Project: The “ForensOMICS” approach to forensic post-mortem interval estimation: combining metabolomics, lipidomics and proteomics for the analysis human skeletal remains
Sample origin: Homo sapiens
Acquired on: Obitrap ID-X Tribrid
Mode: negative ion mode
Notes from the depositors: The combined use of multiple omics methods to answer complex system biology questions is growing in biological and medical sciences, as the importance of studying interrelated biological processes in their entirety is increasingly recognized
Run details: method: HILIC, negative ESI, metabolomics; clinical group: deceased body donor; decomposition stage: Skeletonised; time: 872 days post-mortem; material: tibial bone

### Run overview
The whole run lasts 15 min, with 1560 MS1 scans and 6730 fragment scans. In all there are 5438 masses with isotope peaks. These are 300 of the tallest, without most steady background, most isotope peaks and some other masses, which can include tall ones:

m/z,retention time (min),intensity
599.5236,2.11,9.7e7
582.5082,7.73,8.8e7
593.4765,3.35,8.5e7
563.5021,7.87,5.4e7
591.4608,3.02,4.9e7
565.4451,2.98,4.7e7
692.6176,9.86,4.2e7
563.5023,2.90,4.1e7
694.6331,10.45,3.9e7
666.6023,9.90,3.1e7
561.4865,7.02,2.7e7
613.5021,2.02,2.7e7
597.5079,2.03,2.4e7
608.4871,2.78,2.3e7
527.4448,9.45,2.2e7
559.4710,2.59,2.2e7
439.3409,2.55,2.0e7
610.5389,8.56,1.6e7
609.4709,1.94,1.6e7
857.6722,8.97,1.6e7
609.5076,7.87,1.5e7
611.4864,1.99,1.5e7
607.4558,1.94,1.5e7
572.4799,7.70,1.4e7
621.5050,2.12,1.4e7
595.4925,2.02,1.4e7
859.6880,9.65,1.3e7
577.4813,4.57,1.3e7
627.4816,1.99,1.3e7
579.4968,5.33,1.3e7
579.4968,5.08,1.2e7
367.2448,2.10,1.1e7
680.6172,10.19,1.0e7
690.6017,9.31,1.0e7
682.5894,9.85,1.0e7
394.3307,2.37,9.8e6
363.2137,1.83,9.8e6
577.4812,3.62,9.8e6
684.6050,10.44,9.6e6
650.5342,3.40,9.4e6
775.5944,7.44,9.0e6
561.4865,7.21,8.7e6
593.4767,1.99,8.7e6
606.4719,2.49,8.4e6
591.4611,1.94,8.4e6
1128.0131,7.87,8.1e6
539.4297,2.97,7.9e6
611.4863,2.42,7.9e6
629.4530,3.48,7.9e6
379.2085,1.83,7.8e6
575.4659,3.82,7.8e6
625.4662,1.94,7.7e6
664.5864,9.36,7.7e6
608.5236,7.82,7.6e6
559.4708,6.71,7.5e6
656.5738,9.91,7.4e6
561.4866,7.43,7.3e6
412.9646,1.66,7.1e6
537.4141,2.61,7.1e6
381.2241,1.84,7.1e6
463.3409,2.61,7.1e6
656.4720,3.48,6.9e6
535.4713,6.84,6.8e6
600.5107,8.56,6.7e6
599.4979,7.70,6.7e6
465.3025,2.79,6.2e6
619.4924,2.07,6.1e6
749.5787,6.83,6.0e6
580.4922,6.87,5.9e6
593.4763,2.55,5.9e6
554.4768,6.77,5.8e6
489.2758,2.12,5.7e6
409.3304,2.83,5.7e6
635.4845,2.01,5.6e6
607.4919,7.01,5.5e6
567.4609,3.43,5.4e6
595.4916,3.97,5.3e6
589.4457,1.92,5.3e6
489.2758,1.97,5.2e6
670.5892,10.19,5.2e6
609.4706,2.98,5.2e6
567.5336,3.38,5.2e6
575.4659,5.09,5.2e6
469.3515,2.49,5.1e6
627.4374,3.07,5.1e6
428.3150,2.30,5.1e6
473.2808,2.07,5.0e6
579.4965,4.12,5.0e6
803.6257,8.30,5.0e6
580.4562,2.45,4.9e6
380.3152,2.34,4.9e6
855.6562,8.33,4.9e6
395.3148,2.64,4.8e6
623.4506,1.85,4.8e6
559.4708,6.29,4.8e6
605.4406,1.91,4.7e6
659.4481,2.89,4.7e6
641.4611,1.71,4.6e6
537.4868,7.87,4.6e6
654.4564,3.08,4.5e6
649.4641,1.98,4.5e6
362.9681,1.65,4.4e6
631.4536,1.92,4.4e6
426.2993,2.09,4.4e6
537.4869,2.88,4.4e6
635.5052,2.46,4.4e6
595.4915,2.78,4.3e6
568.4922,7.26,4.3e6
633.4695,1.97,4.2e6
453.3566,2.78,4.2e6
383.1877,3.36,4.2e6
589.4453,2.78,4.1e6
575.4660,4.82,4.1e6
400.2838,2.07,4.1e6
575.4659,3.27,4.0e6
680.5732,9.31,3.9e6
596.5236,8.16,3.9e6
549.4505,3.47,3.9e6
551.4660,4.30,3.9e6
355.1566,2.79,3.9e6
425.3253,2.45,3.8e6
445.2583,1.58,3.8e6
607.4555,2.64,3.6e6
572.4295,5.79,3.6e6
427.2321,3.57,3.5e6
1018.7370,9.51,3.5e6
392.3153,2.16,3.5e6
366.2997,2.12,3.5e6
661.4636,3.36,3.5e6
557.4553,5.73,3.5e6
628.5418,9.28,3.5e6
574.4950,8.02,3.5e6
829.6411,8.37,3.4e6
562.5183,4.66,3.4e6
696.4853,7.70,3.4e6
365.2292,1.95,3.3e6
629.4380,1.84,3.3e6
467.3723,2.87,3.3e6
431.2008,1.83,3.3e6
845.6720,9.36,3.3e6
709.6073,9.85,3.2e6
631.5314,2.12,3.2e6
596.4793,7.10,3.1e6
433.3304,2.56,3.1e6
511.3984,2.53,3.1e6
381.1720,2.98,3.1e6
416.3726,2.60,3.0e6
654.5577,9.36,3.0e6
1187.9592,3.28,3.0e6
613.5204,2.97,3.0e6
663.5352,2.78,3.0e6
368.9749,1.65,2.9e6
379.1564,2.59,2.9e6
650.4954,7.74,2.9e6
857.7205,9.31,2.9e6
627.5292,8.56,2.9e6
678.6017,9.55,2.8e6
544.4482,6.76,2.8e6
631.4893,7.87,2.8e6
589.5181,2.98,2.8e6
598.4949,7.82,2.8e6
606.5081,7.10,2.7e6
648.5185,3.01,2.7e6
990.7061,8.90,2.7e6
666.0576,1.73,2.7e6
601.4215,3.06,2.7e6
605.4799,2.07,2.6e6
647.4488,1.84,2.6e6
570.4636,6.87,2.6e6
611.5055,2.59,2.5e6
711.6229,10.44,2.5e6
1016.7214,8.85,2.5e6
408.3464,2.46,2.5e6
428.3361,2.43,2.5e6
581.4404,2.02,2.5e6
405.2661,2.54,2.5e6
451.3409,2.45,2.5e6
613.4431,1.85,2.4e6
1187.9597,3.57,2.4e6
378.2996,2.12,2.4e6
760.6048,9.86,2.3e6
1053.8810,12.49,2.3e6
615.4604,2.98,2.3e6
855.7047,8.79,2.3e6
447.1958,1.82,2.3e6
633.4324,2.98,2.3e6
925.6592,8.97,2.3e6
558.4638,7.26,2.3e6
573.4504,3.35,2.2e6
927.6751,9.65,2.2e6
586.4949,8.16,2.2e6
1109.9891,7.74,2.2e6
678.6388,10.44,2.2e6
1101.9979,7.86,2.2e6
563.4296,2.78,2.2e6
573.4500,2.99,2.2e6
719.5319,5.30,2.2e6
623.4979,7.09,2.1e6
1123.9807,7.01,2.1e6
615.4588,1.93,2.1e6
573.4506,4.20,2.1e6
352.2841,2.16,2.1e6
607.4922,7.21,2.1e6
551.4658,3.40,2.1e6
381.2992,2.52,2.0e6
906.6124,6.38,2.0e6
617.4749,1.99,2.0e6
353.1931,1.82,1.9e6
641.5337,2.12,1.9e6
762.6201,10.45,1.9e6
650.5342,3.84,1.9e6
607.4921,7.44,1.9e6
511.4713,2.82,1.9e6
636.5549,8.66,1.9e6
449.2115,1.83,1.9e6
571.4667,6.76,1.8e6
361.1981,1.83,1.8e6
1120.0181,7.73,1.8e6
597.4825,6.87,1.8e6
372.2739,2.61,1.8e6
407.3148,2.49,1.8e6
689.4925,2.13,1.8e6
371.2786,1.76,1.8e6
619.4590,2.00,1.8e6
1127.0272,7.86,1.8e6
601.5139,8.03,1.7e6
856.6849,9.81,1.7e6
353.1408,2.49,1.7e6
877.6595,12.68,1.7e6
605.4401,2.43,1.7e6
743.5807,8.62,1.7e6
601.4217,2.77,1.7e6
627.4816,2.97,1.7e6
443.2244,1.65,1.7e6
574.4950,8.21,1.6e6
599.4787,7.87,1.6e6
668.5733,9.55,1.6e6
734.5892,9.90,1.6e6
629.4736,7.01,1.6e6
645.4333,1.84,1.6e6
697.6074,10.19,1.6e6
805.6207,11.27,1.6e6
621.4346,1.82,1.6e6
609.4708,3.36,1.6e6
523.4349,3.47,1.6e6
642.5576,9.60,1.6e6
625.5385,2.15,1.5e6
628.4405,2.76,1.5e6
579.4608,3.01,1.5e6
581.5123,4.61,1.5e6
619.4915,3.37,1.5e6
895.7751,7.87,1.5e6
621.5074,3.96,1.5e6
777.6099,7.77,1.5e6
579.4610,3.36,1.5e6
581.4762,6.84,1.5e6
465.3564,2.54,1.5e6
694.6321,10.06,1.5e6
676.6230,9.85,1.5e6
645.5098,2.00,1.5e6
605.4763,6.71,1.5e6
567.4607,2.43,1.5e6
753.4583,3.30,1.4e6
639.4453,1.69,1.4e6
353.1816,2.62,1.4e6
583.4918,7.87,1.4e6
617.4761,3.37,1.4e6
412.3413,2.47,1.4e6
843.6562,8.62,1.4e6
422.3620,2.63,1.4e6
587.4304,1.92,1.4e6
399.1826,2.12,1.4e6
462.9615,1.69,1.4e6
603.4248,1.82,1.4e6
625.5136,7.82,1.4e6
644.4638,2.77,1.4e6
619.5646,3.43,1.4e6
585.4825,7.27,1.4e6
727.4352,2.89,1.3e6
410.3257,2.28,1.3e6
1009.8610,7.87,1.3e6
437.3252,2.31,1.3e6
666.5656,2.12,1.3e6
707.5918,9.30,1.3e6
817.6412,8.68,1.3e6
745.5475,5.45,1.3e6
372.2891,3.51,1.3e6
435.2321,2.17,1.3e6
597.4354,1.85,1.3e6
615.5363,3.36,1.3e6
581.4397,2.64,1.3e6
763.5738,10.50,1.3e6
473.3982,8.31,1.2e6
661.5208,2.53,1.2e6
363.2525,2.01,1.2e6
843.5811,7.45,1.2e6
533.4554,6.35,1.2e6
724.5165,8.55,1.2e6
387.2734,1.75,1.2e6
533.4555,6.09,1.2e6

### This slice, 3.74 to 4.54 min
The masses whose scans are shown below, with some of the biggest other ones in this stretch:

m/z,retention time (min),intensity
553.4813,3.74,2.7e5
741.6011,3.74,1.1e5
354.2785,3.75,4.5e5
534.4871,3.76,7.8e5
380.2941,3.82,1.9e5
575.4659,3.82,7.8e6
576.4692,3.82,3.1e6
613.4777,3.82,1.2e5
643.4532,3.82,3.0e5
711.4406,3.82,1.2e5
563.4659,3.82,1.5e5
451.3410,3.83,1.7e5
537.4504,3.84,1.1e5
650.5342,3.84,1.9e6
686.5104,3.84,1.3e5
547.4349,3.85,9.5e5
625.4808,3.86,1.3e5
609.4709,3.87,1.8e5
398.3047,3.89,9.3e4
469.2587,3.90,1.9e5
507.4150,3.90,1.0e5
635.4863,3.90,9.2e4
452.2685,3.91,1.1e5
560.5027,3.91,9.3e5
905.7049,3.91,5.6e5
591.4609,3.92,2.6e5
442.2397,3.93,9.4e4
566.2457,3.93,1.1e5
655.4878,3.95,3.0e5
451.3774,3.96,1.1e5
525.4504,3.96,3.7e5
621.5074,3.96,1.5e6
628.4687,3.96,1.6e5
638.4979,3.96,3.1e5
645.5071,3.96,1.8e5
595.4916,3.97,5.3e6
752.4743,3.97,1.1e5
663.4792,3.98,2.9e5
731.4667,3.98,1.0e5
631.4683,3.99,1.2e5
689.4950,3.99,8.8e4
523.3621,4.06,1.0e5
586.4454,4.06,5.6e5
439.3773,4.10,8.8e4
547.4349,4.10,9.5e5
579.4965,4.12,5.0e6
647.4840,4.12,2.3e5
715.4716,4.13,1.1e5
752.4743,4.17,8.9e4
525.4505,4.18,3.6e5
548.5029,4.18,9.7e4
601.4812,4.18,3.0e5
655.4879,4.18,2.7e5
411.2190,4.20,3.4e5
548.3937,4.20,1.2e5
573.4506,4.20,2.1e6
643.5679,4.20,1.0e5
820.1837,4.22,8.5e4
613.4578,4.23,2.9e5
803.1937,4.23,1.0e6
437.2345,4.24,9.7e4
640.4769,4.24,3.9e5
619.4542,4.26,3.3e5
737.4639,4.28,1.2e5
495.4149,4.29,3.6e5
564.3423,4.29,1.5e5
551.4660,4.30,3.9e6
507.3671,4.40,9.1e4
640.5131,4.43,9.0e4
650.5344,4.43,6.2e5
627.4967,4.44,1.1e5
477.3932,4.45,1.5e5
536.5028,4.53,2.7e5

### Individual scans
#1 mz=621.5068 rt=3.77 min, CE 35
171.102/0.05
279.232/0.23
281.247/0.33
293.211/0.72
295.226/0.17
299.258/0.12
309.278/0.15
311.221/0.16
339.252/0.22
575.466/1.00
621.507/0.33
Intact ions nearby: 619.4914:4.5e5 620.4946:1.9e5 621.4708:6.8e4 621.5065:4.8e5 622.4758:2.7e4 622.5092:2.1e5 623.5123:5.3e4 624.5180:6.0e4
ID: Tentative composition C38H69O6-. Confidence 0.79.
Assigned peaks: 621.507 = precursor; 575.466 = C36H63O5- (C2H6O lost); 339.252 = C20H35O4-; 311.221 = C18H31O4-; 309.278 = C20H37O2-; 299.258 = C18H35O3-; 295.226 = C18H31O3-; 293.211 = C18H29O3-; 281.247 = C18H33O2-; 279.232 = C18H31O2-; 171.102 = C9H15O3-

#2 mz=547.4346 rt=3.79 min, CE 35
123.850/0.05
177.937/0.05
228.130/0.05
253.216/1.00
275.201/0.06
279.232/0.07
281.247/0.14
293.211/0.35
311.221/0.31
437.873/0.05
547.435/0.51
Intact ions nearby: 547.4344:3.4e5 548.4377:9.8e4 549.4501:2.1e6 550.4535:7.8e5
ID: Tentative composition C34H59O5-. Confidence 0.81.
Assigned peaks: 547.435 = precursor; 311.221 = C18H31O4-; 293.211 = C18H29O3-; 281.247 = C18H33O2-; 279.232 = C18H31O2-; 275.201 = C18H27O2-; 253.216 = C16H29O2-

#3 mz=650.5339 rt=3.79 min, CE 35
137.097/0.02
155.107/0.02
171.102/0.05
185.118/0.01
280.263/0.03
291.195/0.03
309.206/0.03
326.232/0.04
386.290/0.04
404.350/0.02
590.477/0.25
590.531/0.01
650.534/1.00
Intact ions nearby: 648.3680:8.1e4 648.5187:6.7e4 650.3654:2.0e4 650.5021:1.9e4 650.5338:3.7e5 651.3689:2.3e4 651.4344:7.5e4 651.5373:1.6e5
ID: Tentative composition C39H72NO6-. Confidence 0.54.
Assigned peaks: 650.534 = precursor; 590.477 = C36H64NO5- (C3H8O lost); 404.350 = C26H46NO2-; 386.290 = C21H40NO5-; 326.232 = C18H32NO4-; 309.206 = C18H29O4-; 291.195 = C18H27O3-; 280.263 = C18H34NO-; 185.118 = C10H17O3-; 171.102 = C9H15O3-; 155.107 = C9H15O2-; 137.097 = C9H13O-

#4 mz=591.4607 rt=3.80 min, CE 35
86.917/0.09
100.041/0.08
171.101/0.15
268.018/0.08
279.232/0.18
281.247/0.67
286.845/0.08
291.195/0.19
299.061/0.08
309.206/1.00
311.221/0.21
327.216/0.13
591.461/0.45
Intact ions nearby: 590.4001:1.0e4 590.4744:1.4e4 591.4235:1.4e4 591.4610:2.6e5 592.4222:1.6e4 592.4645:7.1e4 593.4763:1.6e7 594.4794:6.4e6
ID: The ion is C36H63O6-. Confidence 0.99. Class: Fatty Acyls.
Assigned peaks: 591.461 = precursor; 327.216 = C18H31O5-; 311.221 = C18H31O4-; 309.206 = C18H29O4-; 291.195 = C18H27O3-; 281.247 = C18H33O2-; 279.232 = C18H31O2-; 171.101 = C9H15O3-

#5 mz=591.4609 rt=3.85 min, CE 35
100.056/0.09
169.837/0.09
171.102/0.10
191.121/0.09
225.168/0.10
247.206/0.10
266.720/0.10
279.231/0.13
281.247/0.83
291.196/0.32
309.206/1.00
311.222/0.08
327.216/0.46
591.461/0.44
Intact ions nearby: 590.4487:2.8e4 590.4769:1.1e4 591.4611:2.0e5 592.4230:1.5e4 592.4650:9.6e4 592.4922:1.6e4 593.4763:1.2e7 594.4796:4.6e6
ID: The ion is C36H63O6-. Confidence 0.99.
Assigned peaks: 591.461 = precursor; 327.216 = C18H31O5-; 311.222 = C18H31O4-; 309.206 = C18H29O4-; 291.196 = C18H27O3-; 281.247 = C18H33O2-; 279.231 = C18H31O2-; 247.206 = C17H27O-; 171.102 = C9H15O3-

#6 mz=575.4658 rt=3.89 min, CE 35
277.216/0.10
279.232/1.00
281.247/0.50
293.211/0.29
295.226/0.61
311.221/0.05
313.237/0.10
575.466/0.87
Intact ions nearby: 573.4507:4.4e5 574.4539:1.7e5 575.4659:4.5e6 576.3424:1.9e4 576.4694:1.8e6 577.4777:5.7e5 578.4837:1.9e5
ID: The ion is C36H63O5-. Confidence 1.00.
Assigned peaks: 575.466 = precursor; 313.237 = C18H33O4-; 311.221 = C18H31O4-; 295.226 = C18H31O3-; 293.211 = C18H29O3-; 281.247 = C18H33O2-; 279.232 = C18H31O2-; 277.216 = C18H29O2-

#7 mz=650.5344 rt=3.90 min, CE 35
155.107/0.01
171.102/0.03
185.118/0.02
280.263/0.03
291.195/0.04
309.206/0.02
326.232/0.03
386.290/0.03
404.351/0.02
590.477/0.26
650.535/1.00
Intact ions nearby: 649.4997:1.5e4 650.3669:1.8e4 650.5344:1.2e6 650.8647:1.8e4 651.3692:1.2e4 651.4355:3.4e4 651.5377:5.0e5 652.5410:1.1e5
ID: Tentative composition C39H72NO6-. Confidence 0.54.
Assigned peaks: 650.535 = precursor; 590.477 = C36H64NO5- (C3H8O lost); 404.351 = C26H46NO2-; 386.290 = C21H40NO5-; 326.232 = C18H32NO4-; 309.206 = C18H29O4-; 291.195 = C18H27O3-; 280.263 = C18H34NO-; 185.118 = C10H17O3-; 171.102 = C9H15O3-; 155.107 = C9H15O2-

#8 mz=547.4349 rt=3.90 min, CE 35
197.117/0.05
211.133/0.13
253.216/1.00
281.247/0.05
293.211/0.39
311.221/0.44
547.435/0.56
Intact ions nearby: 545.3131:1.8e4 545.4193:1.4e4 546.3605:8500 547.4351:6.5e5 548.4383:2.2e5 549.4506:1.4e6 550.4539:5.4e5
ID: The ion is C32H60NaO5-. This ion alone may not settle the call. Confidence 0.97.
Assigned peaks: 547.435 = precursor; 211.133 = C12H19O3-; 197.117 = C11H17O3-

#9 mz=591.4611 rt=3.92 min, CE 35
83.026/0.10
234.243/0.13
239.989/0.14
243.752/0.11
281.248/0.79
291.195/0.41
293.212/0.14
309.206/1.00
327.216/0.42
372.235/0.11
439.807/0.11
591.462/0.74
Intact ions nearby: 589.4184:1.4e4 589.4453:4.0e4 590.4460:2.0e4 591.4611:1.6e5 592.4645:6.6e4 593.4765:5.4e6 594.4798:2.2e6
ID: The ion is C36H63O6-. Confidence 0.99. Class: Fatty Acyls.
Assigned peaks: 591.462 = precursor; 327.216 = C18H31O5-; 309.206 = C18H29O4-; 293.212 = C18H29O3-; 291.195 = C18H27O3-; 281.248 = C18H33O2-

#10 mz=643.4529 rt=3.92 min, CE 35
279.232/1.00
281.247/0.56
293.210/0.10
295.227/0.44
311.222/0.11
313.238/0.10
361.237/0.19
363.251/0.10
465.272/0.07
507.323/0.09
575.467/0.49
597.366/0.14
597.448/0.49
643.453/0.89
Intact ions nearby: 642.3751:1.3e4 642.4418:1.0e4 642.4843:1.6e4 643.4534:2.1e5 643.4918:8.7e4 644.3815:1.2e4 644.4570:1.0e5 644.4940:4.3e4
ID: Tentative composition C37H64NaO7-. This ion alone may not settle the call. Confidence 0.67.
Assigned peaks: 643.453 = precursor; 597.448 = C36H62NaO5- (CH2O2 lost)

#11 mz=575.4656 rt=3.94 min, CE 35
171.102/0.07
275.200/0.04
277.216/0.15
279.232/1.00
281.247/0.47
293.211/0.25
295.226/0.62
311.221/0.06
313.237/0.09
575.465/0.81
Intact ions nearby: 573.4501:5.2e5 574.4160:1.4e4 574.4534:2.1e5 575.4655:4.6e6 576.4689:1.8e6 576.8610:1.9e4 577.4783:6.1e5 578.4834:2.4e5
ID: The ion is C36H63O5-. Confidence 1.00.
Assigned peaks: 575.465 = precursor; 313.237 = C18H33O4-; 311.221 = C18H31O4-; 295.226 = C18H31O3-; 293.211 = C18H29O3-; 281.247 = C18H33O2-; 279.232 = C18H31O2-; 277.216 = C18H29O2-; 275.200 = C18H27O2-; 171.102 = C9H15O3-

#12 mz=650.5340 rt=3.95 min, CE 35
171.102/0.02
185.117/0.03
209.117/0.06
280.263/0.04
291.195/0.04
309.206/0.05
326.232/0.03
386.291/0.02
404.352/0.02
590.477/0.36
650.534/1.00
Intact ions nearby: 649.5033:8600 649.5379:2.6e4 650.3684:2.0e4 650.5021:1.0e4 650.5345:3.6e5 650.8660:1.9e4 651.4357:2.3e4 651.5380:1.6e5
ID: Tentative composition C39H72NO6-. Confidence 0.54.
Assigned peaks: 650.534 = precursor; 590.477 = C36H64NO5- (C3H8O lost); 404.352 = C26H46NO2-; 386.291 = C21H40NO5-; 326.232 = C18H32NO4-; 309.206 = C18H29O4-; 291.195 = C18H27O3-; 280.263 = C18H34NO-; 209.117 = C12H17O3-; 185.117 = C10H17O3-; 171.102 = C9H15O3-

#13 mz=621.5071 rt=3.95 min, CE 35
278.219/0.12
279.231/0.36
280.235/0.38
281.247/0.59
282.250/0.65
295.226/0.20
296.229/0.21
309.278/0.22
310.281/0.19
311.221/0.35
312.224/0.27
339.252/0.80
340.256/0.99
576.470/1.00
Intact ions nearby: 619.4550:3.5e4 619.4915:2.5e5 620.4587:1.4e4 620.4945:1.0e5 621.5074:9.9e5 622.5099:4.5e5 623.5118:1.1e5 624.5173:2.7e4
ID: Ion C38H69O6-, likely [M-H]- of C38H70O6; structure open. This scan alone may not settle the call. Confidence 0.73.
Assigned peaks: 339.252 = C20H35O4-; 311.221 = C18H31O4-; 309.278 = C20H37O2-; 295.226 = C18H31O3-; 281.247 = C18H33O2-; 279.231 = C18H31O2-

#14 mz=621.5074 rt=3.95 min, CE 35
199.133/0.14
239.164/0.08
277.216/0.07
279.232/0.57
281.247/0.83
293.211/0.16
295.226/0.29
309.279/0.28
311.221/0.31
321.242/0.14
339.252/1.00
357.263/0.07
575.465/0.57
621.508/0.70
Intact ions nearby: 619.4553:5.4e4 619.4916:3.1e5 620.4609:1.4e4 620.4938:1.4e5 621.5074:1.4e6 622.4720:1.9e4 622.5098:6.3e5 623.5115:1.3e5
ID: Tentative composition C38H69O6-. Confidence 0.79.
Assigned peaks: 621.508 = precursor; 575.465 = C36H63O5- (C2H6O lost); 357.263 = C20H37O5-; 339.252 = C20H35O4-; 321.242 = C20H33O3-; 311.221 = C18H31O4-; 309.279 = C20H37O2-; 295.226 = C18H31O3-; 293.211 = C18H29O3-; 281.247 = C18H33O2-; 279.232 = C18H31O2-; 277.216 = C18H29O2-; 239.164 = C14H23O3-; 199.133 = C11H19O3-

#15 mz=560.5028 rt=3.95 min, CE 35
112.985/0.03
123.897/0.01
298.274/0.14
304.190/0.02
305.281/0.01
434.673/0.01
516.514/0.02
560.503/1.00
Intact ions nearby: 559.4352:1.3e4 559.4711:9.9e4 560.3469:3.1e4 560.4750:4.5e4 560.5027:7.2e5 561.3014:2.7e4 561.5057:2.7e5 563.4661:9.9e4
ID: Neutral losses: CO2 to 516.514. Formula candidates: C36H66NO3- 0.66. Top candidate: [M-H]- of C36H67NO3. Under C36H66NO3-: peaks explained: 516.514 C35H66NO-, 298.274 C18H36NO2-.

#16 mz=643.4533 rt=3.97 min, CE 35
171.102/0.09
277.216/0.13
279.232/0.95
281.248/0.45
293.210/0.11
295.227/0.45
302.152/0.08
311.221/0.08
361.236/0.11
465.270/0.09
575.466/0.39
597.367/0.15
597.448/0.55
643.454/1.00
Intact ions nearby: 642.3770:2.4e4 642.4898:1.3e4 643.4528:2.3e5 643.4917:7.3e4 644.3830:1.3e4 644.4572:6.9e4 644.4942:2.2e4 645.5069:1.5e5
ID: Neutral losses: CH2O2 to 597.448. Formula candidates: C34H63N2O9- 0.29; C39H63O7- 0.22.

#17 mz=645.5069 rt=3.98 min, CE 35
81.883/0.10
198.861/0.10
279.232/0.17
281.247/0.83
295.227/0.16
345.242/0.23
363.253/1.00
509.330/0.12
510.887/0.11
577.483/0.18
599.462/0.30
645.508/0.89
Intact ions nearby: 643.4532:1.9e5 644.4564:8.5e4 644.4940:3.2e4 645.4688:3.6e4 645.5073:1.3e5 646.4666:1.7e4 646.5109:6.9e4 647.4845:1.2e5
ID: Neutral losses: C2H6O to 599.462. Formula candidates: C40H69O6- 0.50.

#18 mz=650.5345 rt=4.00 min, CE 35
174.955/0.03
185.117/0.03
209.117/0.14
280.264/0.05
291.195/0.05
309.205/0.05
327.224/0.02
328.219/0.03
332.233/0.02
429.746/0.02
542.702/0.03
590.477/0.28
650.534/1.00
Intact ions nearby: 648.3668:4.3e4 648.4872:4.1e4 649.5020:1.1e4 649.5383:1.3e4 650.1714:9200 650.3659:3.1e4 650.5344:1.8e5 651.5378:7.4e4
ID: Tentative composition C39H72NO6-. Confidence 0.54.
Assigned peaks: 650.534 = precursor; 590.477 = C36H64NO5- (C3H8O lost); 309.205 = C18H29O4-; 291.195 = C18H27O3-; 280.264 = C18H34NO-; 209.117 = C12H17O3-; 185.117 = C10H17O3-

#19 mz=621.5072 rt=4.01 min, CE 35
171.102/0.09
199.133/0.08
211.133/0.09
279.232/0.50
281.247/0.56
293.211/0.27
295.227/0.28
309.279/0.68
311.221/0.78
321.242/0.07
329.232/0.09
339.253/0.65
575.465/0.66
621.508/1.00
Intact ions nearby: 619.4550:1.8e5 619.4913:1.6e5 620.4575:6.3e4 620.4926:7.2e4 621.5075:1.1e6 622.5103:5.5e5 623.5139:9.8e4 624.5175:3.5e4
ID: Tentative composition C38H69O6-. Confidence 0.55.
Assigned peaks: 621.508 = precursor; 575.465 = C36H63O5- (C2H6O lost); 339.253 = C20H35O4-; 329.232 = C18H33O5-; 321.242 = C20H33O3-; 311.221 = C18H31O4-; 309.279 = C20H37O2-; 295.227 = C18H31O3-; 293.211 = C18H29O3-; 281.247 = C18H33O2-; 279.232 = C18H31O2-; 211.133 = C12H19O3-; 199.133 = C11H19O3-; 171.102 = C9H15O3-

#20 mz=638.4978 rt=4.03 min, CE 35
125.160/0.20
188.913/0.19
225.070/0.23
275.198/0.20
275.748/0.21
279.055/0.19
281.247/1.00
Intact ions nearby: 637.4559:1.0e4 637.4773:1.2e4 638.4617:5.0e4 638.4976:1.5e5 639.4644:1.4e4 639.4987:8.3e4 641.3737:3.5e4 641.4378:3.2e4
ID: This mass peaks at the same time as that of scan 1, and the two masses fit one molecule, C37H68O4, as [M+HCOO]- there and [M+NO3]- here. Going by this scan only: Formula candidates: C37H68NO7- 0.35.

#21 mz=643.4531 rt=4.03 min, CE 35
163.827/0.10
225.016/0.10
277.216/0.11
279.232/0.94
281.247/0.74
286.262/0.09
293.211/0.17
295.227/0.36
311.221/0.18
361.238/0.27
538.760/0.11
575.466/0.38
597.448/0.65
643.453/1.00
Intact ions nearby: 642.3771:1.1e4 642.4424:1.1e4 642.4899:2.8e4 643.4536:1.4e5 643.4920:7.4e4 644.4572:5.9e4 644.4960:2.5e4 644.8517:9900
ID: Tentative composition C37H64NaO7-. This ion alone may not settle the call. Confidence 0.69.
Assigned peaks: 643.453 = precursor; 597.448 = C36H62NaO5- (CH2O2 lost)

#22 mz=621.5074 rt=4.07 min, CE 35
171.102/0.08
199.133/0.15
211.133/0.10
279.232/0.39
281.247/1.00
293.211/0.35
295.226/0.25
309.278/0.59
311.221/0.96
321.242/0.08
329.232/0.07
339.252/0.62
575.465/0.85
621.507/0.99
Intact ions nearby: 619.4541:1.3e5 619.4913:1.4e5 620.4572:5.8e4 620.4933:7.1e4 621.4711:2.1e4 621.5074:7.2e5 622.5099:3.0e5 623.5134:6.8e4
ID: Tentative composition C38H69O6-. Confidence 0.55.
Assigned peaks: 621.507 = precursor; 575.465 = C36H63O5- (C2H6O lost); 339.252 = C20H35O4-; 329.232 = C18H33O5-; 321.242 = C20H33O3-; 311.221 = C18H31O4-; 309.278 = C20H37O2-; 295.226 = C18H31O3-; 293.211 = C18H29O3-; 281.247 = C18H33O2-; 279.232 = C18H31O2-; 211.133 = C12H19O3-; 199.133 = C11H19O3-; 171.102 = C9H15O3-

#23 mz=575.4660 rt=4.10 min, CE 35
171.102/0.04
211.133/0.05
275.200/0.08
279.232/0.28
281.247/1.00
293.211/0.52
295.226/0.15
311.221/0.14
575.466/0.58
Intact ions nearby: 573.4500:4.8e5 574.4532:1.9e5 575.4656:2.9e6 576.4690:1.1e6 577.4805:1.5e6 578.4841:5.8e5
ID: Tentative composition C36H63O5-. Confidence 0.84.
Assigned peaks: 575.466 = precursor; 311.221 = C18H31O4-; 295.226 = C18H31O3-; 293.211 = C18H29O3-; 281.247 = C18H33O2-; 279.232 = C18H31O2-; 275.200 = C18H27O2-; 211.133 = C12H19O3-; 171.102 = C9H15O3-

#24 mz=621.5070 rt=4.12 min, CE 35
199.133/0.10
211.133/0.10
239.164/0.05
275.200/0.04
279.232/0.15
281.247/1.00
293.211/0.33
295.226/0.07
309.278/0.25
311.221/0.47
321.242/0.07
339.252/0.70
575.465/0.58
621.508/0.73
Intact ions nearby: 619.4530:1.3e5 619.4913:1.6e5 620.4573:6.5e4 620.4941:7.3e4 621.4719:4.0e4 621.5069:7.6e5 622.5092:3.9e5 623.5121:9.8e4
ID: Tentative composition C38H69O6-. Confidence 0.79.
Assigned peaks: 621.508 = precursor; 575.465 = C36H63O5- (C2H6O lost); 339.252 = C20H35O4-; 321.242 = C20H33O3-; 311.221 = C18H31O4-; 309.278 = C20H37O2-; 295.226 = C18H31O3-; 293.211 = C18H29O3-; 281.247 = C18H33O2-; 279.232 = C18H31O2-; 275.200 = C18H27O2-; 239.164 = C14H23O3-; 211.133 = C12H19O3-; 199.133 = C11H19O3-

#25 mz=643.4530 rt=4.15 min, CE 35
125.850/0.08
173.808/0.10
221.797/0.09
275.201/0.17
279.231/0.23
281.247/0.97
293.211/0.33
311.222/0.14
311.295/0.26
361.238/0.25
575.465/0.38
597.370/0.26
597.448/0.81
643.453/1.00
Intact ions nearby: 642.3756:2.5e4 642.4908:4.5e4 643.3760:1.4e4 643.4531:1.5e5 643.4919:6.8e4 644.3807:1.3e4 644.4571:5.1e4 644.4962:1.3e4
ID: Tentative composition C37H64NaO7-. This ion alone may not settle the call. Confidence 0.73.
Assigned peaks: 643.453 = precursor; 597.448 = C36H62NaO5- (CH2O2 lost); 311.295 = C20H39O2-; 275.201 = C18H27O2-

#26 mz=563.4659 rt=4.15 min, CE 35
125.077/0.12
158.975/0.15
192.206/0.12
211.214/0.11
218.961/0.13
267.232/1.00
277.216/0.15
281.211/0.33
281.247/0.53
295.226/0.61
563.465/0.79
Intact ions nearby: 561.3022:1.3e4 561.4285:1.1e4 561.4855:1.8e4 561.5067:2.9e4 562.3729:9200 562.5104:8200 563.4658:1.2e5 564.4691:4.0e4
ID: The ion is C35H63O5-. Confidence 1.00.
Assigned peaks: 563.465 = precursor; 295.226 = C18H31O3-; 281.247 = C18H33O2-; 281.211 = C17H29O3-; 277.216 = C18H29O2-; 267.232 = C17H31O2-

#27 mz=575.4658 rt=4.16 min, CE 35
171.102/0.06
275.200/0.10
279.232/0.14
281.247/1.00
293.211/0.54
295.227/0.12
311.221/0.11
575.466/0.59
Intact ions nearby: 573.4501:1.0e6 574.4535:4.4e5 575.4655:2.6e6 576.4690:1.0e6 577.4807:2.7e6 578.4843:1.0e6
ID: Tentative composition C36H63O5-. Confidence 0.84.
Assigned peaks: 575.466 = precursor; 311.221 = C18H31O4-; 295.227 = C18H31O3-; 293.211 = C18H29O3-; 281.247 = C18H33O2-; 279.232 = C18H31O2-; 275.200 = C18H27O2-; 171.102 = C9H15O3-

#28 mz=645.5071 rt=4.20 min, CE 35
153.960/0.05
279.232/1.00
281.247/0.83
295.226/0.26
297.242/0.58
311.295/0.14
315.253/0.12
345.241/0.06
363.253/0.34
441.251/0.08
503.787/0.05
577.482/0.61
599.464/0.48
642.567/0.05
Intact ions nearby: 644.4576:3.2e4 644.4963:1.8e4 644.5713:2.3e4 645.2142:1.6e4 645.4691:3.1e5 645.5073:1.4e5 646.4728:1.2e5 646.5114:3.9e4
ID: Neutral losses: C2H6O to 599.464. Formula candidates: C40H69O6- 0.50. The spectrum may be mixed.

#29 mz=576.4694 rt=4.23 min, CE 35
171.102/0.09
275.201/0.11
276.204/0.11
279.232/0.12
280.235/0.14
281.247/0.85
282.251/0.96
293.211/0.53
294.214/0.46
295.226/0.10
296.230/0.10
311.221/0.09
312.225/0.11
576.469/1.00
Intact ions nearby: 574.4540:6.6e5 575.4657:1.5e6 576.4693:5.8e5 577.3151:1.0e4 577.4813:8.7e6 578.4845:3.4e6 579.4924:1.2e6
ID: Tentative composition C36H63O5-. What was isolated is the M+1 isotope of that ion.

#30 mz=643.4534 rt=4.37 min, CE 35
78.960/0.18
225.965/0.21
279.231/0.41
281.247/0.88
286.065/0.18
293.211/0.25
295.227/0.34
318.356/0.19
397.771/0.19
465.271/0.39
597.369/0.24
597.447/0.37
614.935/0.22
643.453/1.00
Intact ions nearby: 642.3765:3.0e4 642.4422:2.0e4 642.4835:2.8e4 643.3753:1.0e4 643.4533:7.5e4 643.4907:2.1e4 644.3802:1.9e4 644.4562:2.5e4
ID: Tentative composition C37H64NaO7-. This ion alone may not settle the call. Confidence 0.69.
Assigned peaks: 643.453 = precursor; 597.447 = C36H62NaO5- (CH2O2 lost)

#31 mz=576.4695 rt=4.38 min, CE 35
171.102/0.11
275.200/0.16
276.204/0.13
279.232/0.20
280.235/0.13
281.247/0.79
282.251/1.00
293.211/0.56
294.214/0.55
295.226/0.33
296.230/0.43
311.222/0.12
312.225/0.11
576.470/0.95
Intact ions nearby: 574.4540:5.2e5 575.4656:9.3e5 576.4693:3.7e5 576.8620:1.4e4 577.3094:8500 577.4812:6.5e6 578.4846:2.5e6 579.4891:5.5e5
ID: Tentative composition C36H63O5-. What was isolated is the M+1 isotope of that ion.

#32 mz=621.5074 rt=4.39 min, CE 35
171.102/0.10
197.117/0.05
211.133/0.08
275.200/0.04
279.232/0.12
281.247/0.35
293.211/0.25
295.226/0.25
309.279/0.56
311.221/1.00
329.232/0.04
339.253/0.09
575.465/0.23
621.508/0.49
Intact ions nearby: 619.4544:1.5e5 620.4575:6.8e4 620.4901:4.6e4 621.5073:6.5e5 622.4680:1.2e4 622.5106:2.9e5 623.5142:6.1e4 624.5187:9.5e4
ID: Tentative composition C38H69O6-. Confidence 0.55.
Assigned peaks: 621.508 = precursor; 575.465 = C36H63O5- (C2H6O lost); 339.253 = C20H35O4-; 329.232 = C18H33O5-; 311.221 = C18H31O4-; 309.279 = C20H37O2-; 295.226 = C18H31O3-; 293.211 = C18H29O3-; 281.247 = C18H33O2-; 279.232 = C18H31O2-; 275.200 = C18H27O2-; 211.133 = C12H19O3-; 197.117 = C11H17O3-; 171.102 = C9H15O3-

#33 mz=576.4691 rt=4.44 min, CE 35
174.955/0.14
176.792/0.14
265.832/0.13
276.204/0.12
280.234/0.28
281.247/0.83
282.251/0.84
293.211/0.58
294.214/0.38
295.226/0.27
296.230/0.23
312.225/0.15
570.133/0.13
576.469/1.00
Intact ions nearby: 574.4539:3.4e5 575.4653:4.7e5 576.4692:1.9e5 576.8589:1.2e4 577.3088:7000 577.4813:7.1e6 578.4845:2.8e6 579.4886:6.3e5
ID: Tentative composition C36H63O5-. What was isolated is the M+1 isotope of that ion.

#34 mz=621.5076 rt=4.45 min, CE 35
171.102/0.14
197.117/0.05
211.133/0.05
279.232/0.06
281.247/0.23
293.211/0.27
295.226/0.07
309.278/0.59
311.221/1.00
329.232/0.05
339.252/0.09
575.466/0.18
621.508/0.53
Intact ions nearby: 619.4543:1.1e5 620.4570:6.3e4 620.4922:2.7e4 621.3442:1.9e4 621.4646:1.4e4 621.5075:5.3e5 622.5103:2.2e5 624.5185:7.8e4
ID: Tentative composition C38H69O6-. Confidence 0.55.
Assigned peaks: 621.508 = precursor; 575.466 = C36H63O5- (C2H6O lost); 339.252 = C20H35O4-; 329.232 = C18H33O5-; 311.221 = C18H31O4-; 309.278 = C20H37O2-; 295.226 = C18H31O3-; 293.211 = C18H29O3-; 281.247 = C18H33O2-; 279.232 = C18H31O2-; 211.133 = C12H19O3-; 197.117 = C11H17O3-; 171.102 = C9H15O3-

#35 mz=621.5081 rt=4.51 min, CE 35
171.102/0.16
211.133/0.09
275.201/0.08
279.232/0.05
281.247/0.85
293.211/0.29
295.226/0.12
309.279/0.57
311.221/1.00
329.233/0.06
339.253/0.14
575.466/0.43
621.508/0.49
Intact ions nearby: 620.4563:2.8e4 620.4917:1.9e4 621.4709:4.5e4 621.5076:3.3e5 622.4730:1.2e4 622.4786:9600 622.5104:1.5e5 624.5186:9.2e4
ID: Tentative composition C38H69O6-. Confidence 0.55.
Assigned peaks: 621.508 = precursor; 575.466 = C36H63O5- (C2H6O lost); 339.253 = C20H35O4-; 329.233 = C18H33O5-; 311.221 = C18H31O4-; 309.279 = C20H37O2-; 295.226 = C18H31O3-; 293.211 = C18H29O3-; 281.247 = C18H33O2-; 279.232 = C18H31O2-; 275.201 = C18H27O2-; 211.133 = C12H19O3-; 171.102 = C9H15O3-

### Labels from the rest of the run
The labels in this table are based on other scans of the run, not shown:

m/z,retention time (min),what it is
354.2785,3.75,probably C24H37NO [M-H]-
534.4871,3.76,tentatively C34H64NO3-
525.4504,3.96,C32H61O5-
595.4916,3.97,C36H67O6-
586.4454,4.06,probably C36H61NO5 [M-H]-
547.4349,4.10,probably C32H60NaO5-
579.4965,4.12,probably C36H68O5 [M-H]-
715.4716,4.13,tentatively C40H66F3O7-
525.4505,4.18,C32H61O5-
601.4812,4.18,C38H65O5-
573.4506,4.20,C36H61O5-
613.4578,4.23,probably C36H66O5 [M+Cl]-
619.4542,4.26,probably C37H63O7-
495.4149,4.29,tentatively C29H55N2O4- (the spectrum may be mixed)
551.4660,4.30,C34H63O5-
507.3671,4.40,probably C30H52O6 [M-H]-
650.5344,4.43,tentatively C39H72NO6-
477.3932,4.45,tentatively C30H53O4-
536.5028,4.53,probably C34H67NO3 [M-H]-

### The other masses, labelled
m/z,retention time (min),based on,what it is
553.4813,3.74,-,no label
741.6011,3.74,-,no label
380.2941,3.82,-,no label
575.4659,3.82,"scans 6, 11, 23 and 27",C36H63O5-
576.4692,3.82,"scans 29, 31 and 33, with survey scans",probably an isotope peak of 575.4659
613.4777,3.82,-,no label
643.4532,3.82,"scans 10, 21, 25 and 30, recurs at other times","tentatively C37H64NaO7- (perhaps background, or a peak's tail)"
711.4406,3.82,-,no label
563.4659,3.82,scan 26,C35H63O5-
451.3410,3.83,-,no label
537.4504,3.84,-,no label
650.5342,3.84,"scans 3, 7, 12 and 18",tentatively C39H72NO6-
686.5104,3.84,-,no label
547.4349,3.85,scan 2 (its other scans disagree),tentatively C34H59O5-
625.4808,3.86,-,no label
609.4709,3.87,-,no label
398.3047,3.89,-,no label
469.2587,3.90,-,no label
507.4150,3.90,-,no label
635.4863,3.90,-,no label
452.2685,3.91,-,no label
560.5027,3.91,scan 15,no label
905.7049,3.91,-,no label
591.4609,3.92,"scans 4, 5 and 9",C36H63O6-
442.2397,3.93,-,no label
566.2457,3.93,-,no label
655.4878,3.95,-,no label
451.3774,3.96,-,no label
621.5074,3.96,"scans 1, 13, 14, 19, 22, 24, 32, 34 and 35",probably C38H70O6 [M-H]-
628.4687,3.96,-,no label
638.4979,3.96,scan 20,no label
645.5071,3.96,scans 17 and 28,no label
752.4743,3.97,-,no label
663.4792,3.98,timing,probably [M-H+HCOONa]- of the molecule that gives 595.4916 (C36H68O6)
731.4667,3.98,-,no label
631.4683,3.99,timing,probably [M+Cl]- of the molecule that gives 595.4916 (C36H68O6)
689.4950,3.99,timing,probably [M-H+HCOONa]- of the molecule that gives 621.5074 (C38H70O6)
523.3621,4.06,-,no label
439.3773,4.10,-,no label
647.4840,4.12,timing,probably [M-H+HCOONa]- of the molecule that gives 579.4965 (C36H68O5)
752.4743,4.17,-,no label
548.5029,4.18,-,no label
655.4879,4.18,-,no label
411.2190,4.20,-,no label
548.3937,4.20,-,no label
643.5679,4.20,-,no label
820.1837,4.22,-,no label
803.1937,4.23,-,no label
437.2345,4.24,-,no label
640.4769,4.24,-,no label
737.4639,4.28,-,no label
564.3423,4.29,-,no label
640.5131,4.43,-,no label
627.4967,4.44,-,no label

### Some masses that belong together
- At 3.96 min, 2 masses probably come from one molecule, C38H70O6: 621.5074 [M-H]- and 689.4950 [M-H+HCOONa]-.
- At 3.97 min, 3 masses probably come from one molecule, C36H68O6: 595.4916 [M-H]-, 631.4683 [M+Cl]- and 663.4792 [M-H+HCOONa]-.
- At 4.12 min, 2 masses probably come from one molecule, C36H68O5: 579.4965 [M-H]- and 647.4840 [M-H+HCOONa]-.